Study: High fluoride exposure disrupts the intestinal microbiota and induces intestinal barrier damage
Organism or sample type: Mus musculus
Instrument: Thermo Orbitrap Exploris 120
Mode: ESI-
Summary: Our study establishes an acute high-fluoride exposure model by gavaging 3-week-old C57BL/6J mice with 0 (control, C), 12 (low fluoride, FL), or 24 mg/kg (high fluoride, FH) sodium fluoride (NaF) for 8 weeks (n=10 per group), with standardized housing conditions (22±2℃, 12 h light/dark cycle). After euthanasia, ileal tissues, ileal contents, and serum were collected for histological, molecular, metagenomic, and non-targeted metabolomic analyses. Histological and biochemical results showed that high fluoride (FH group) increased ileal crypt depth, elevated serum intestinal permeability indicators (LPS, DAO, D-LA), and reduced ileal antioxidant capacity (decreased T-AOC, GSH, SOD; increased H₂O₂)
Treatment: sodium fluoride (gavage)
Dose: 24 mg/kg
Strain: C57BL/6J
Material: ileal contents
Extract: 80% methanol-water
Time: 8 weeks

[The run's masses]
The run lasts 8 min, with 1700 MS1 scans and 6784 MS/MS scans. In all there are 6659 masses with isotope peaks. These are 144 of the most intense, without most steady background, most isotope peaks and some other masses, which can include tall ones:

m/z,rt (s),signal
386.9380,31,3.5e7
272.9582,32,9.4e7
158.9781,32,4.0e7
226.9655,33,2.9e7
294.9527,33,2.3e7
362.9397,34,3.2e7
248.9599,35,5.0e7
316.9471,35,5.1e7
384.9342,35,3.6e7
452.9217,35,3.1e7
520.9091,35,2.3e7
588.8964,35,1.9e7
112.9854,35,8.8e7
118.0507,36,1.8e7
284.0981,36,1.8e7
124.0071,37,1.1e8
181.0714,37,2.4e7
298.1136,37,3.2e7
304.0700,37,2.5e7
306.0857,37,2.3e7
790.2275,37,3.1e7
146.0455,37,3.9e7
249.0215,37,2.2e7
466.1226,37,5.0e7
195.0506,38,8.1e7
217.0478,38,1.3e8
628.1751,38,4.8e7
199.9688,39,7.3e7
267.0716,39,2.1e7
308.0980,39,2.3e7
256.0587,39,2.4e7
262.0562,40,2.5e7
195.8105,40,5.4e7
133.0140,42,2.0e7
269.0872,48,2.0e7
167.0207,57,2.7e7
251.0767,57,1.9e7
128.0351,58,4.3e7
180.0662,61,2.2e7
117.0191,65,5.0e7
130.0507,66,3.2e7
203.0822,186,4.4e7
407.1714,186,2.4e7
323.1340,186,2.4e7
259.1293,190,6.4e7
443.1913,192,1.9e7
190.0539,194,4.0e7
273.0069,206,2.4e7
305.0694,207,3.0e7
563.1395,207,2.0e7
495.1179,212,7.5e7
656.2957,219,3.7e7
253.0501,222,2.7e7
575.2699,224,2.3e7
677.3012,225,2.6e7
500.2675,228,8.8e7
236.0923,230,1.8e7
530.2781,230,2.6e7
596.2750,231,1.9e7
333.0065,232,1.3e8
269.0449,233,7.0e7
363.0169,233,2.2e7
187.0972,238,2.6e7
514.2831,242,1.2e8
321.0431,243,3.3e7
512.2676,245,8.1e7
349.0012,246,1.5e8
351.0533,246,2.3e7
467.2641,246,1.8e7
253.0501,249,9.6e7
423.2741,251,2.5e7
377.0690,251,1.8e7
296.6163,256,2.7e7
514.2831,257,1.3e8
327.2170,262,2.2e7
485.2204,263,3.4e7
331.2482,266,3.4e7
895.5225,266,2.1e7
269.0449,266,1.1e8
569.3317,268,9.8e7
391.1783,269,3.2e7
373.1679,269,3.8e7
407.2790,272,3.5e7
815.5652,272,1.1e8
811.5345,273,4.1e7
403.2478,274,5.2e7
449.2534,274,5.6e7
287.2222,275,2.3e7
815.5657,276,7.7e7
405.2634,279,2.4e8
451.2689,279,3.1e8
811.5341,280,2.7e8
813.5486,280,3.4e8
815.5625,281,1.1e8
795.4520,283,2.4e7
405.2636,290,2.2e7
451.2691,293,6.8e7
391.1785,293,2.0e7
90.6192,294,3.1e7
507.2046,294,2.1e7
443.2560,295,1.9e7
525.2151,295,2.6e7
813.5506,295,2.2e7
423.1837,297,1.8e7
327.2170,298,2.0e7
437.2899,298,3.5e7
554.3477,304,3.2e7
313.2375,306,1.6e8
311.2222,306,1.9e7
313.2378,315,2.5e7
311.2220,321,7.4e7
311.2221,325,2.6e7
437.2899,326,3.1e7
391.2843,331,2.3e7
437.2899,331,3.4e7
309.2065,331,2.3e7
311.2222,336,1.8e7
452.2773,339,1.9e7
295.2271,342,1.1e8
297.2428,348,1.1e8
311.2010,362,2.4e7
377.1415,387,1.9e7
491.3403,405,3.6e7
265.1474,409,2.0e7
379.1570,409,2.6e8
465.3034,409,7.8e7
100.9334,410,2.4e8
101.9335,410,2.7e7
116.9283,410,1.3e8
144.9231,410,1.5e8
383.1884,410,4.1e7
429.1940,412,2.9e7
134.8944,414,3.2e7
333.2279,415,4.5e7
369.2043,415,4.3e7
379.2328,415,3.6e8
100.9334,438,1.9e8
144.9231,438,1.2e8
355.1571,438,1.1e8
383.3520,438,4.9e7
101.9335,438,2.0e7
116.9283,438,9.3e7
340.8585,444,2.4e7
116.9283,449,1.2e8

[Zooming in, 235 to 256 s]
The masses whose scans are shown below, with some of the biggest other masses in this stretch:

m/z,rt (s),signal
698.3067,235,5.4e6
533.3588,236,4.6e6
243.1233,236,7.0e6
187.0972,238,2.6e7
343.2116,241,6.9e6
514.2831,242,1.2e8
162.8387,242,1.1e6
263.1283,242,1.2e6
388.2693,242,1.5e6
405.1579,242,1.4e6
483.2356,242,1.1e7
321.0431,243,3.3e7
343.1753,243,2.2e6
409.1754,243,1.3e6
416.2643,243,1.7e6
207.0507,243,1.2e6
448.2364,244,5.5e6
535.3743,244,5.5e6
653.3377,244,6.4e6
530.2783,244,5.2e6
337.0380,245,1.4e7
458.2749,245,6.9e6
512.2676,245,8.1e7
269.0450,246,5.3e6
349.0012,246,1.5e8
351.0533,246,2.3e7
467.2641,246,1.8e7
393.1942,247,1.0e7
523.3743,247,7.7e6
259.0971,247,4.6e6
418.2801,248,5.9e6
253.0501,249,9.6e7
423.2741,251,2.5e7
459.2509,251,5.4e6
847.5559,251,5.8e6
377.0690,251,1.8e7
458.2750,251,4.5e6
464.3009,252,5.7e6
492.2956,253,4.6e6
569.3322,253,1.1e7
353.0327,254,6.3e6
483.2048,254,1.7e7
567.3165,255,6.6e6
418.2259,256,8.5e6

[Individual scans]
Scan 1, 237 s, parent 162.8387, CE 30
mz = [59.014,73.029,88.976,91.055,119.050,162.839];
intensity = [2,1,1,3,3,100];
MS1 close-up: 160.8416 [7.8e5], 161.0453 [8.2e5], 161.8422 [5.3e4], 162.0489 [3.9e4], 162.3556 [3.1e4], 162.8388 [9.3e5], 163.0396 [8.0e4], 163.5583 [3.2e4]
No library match. No confident formula.

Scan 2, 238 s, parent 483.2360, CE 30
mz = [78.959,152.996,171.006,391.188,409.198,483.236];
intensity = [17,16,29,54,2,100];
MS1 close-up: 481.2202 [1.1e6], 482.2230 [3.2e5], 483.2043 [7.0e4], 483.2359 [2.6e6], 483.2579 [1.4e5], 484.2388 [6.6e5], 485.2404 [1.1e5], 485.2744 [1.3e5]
Ion C21H40O10P-, likely [M-H]- of C21H41O10P; structure open. Estimated probability 0.80. Likely class: Glycerophospholipids.

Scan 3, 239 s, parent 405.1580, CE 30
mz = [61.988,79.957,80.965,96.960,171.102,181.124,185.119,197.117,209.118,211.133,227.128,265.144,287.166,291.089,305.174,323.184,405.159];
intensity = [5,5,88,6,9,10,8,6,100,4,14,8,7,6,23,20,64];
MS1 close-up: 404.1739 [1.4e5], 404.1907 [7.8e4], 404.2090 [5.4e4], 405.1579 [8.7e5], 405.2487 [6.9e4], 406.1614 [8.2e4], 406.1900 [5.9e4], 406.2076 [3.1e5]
Assigned ions: 227.128 C12H19O4-, 209.118 C12H17O3-, 181.124 C11H17O2-, 80.965 HO3S-. Best ion formula, uncertain: C18H29O8S-. Estimated probability 0.51.

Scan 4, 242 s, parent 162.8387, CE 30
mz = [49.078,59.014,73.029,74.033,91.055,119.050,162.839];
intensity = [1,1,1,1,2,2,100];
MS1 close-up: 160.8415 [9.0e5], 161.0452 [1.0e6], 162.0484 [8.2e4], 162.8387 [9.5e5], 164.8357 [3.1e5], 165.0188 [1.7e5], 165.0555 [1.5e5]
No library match. No confident formula.

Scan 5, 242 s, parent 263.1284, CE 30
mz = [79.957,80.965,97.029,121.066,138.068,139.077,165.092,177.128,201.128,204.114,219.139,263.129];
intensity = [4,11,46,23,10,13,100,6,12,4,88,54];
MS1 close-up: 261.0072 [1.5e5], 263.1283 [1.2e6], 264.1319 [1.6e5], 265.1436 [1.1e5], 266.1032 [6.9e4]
Composition C15H19O4-; not identified further. Estimated probability 1.00.

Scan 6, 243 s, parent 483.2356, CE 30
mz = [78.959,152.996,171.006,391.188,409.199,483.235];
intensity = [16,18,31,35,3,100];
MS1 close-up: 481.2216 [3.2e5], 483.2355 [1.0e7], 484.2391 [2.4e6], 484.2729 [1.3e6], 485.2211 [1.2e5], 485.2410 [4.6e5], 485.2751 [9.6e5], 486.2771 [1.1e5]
Assigned ions: 391.188 C18H32O7P-, 171.006 C3H8O6P-. Ion C21H40O10P-, likely [M-H]- of C21H41O10P; structure open. Estimated probability 0.80. Likely class: Glycerophospholipids.

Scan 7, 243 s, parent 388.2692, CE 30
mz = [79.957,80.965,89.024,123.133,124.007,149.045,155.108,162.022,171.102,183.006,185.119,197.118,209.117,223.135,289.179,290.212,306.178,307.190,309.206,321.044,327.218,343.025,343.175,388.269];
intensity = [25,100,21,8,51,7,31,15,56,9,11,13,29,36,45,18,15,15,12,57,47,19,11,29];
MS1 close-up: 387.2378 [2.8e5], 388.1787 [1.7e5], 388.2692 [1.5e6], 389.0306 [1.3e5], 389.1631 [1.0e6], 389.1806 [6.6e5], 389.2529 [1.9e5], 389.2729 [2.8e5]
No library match. No confident formula. Fragments with one fitting formula: 171.102 C9H15O3-, 149.045 C5H9O5-, 89.024 C3H5O3-. Commonly read as 89.024 (lactate), though other structures fit.

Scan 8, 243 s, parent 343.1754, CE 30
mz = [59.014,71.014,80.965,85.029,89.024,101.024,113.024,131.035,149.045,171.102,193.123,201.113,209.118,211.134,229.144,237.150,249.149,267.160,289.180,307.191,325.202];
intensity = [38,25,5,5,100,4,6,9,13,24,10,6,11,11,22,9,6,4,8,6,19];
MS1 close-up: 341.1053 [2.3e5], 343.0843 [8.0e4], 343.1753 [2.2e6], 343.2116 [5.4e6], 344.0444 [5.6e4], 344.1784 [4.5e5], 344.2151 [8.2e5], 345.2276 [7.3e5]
Peaks explained: 229.144 C12H21O4-, 171.102 C9H15O3-, 149.045 C5H9O5-, 89.024 C3H5O3-, 71.014 C3H3O2-, 59.014 C2H3O2-. Ion C17H27O7-, likely [M-H]- of C17H28O7; structure open. Estimated probability 0.83. The spectrum may be mixed.

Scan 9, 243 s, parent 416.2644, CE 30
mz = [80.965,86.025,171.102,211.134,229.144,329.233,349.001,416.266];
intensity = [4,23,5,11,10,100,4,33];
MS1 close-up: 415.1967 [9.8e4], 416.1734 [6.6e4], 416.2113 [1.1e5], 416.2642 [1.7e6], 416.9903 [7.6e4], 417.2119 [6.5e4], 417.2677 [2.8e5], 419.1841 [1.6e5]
Formula only (level 4): ion C21H38NO7-; adduct uncertain.

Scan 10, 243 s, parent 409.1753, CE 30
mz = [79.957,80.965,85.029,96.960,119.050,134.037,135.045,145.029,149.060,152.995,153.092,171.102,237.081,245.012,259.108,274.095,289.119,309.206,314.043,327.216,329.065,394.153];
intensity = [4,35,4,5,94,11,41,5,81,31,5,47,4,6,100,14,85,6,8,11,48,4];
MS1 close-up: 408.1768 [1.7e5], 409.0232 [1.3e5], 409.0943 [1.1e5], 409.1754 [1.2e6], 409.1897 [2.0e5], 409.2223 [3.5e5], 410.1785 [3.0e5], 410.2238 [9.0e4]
Ion C23H25N2O5-, likely [M-H]- of C23H26N2O5; structure open. Estimated probability 0.94.
Possible structures for C23H26N2O5 [M-H]- (probability):
  COc1cc(C=CC(=O)NCCCCNC(=O)C=Cc2ccc(O)cc2)ccc1O 0.48
  Coumaroyl feruloylputrescine, COc1cc(C=CC(=O)N(CCCCN)C(=O)C=Cc2ccc(O)cc2)ccc1O 0.06
  none of these 0.46

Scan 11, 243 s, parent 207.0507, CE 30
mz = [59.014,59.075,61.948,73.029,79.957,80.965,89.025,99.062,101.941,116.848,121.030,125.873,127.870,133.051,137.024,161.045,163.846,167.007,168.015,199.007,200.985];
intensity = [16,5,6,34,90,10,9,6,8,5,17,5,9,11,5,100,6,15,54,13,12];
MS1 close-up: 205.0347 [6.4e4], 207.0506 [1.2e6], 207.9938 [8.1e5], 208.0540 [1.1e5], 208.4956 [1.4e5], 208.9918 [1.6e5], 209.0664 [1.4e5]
Composition C7H11O7-; not identified further. Some main peaks are unassigned, so the spectrum may be mixed.

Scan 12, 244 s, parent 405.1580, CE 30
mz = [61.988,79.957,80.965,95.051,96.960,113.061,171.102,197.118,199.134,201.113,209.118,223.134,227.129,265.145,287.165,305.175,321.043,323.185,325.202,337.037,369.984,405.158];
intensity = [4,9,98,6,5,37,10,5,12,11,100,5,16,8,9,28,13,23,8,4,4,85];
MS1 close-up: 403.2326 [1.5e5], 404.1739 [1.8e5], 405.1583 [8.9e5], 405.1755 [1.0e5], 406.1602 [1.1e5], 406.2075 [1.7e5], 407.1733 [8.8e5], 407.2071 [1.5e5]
Fragments: 305.175 C18H25O4-, 227.129 C12H19O4-, 209.118 C12H17O3-, 199.134 C11H19O3-, 113.061 C6H9O2-, 80.965 HO3S-. Best ion formula, uncertain: C18H29O8S-. Estimated probability 0.51.

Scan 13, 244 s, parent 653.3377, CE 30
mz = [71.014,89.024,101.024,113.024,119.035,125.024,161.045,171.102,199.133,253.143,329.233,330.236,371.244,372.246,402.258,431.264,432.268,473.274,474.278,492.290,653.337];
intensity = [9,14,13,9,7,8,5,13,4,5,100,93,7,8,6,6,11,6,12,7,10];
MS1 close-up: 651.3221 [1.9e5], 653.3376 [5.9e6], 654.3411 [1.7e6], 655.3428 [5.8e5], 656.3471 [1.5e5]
Fragments: 329.233 C18H33O5-, 171.102 C9H15O3-, 113.024 C5H5O3-, 101.024 C4H5O3-, 89.024 C3H5O3-, 71.014 C3H3O2-. Ion C30H53O15-, likely [M-H]- of C30H54O15; structure open. Estimated probability 0.93.

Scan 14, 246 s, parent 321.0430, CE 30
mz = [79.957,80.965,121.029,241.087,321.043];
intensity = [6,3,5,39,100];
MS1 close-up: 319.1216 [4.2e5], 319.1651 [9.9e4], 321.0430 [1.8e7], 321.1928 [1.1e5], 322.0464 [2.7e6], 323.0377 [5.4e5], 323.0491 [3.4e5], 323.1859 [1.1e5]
Composition C15H13O6S-; not identified further. Estimated probability 1.00.

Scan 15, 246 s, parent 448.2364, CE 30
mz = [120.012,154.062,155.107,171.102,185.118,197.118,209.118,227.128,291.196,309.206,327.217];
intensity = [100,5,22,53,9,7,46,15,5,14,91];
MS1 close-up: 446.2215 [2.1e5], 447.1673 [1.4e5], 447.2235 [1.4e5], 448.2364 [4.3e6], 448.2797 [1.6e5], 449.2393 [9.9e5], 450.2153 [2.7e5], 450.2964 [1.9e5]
Fragment formulas: 327.217 C18H31O5-, 171.102 C9H15O3-, 120.012 C3H6NO2S-. Ion C21H38NO7S-, likely [M-H]- of C21H39NO7S; structure open. Estimated probability 1.00.

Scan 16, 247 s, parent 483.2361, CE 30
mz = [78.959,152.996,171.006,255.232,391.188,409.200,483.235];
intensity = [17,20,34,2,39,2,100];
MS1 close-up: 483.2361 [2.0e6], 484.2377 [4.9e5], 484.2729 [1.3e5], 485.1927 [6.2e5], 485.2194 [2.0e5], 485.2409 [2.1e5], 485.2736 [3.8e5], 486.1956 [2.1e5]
Ion C21H40O10P-, likely [M-H]- of C21H41O10P; structure open. Estimated probability 0.80. Likely class: Glycerophospholipids.

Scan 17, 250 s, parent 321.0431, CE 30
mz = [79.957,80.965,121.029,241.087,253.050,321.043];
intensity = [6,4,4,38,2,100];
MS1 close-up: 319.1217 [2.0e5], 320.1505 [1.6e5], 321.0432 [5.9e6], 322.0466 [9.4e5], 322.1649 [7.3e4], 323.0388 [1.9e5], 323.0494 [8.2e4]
Ion C15H13O6S-, likely [M-H]- of C15H14O6S; structure open. Estimated probability 0.99.
Possible structures for C15H14O6S [M-H]- (probability):
  O=S(=O)(O)Oc1ccc(C2COc3cc(O)ccc3C2)cc1 0.44
  O=S(=O)(O)Oc1ccc2c(c1)OCC(c1ccc(O)cc1)C2 (in silico) 0.03
  none of these 0.53

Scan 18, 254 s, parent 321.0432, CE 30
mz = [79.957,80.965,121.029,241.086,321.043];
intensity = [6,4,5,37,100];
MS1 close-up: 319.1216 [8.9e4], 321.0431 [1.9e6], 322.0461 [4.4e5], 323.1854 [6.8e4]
Peaks explained: 241.086 C15H13O3-, 121.029 C7H5O2-, 80.965 HO3S-. Ion C15H13O6S-, likely [M-H]- of C15H14O6S; structure open. Estimated probability 0.99.
Possible structures for C15H14O6S [M-H]- (probability):
  O=S(=O)(O)Oc1ccc(C2COc3cc(O)ccc3C2)cc1 0.44
  O=S(=O)(O)Oc1ccc2c(c1)OCC(c1ccc(O)cc1)C2 (in silico) 0.03
  none of these 0.53

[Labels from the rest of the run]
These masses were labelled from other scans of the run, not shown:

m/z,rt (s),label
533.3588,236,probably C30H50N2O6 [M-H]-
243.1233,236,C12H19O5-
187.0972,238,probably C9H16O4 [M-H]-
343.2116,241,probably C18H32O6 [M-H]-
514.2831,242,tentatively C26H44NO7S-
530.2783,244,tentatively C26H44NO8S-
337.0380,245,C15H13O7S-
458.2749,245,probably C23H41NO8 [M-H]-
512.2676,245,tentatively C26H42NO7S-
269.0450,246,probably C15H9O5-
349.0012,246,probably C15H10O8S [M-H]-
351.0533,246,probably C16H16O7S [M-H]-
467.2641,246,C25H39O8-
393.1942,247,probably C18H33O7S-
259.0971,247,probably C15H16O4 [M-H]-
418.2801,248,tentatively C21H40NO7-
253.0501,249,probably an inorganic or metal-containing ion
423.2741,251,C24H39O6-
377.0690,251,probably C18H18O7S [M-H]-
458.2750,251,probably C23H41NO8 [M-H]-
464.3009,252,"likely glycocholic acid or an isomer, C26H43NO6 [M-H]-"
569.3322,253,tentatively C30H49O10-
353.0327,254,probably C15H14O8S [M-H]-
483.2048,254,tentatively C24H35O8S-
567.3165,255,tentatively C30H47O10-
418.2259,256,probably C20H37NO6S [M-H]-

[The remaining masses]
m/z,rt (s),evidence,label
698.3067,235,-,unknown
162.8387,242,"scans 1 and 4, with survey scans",probably an isotope peak of 160.8416
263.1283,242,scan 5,C15H19O4-
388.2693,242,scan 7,unknown
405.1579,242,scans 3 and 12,tentatively C18H29O8S-
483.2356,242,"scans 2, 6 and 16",probably C21H41O10P [M-H]-
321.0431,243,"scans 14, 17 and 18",probably C15H14O6S [M-H]-
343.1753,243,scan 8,probably C17H28O7 [M-H]- (the spectrum may be mixed)
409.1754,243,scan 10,probably C23H26N2O5 [M-H]-
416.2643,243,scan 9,C21H38NO7-
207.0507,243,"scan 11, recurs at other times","probably C7H11O7- (the spectrum may be mixed) (perhaps background, or a peak's tail)"
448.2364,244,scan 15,probably C21H39NO7S [M-H]-
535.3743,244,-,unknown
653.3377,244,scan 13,probably C30H54O15 [M-H]-
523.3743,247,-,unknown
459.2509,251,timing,probably [M+Cl]- of the molecule that gives 423.2741 (C24H40O6)
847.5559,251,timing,probably [2M-H]- of the molecule that gives 423.2741 (C24H40O6)
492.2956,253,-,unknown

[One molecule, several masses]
- At 251 s, 3 masses probably come from one molecule, C24H40O6: 423.2741 [M-H]-, 459.2509 [M+Cl]- and 847.5559 [2M-H]-.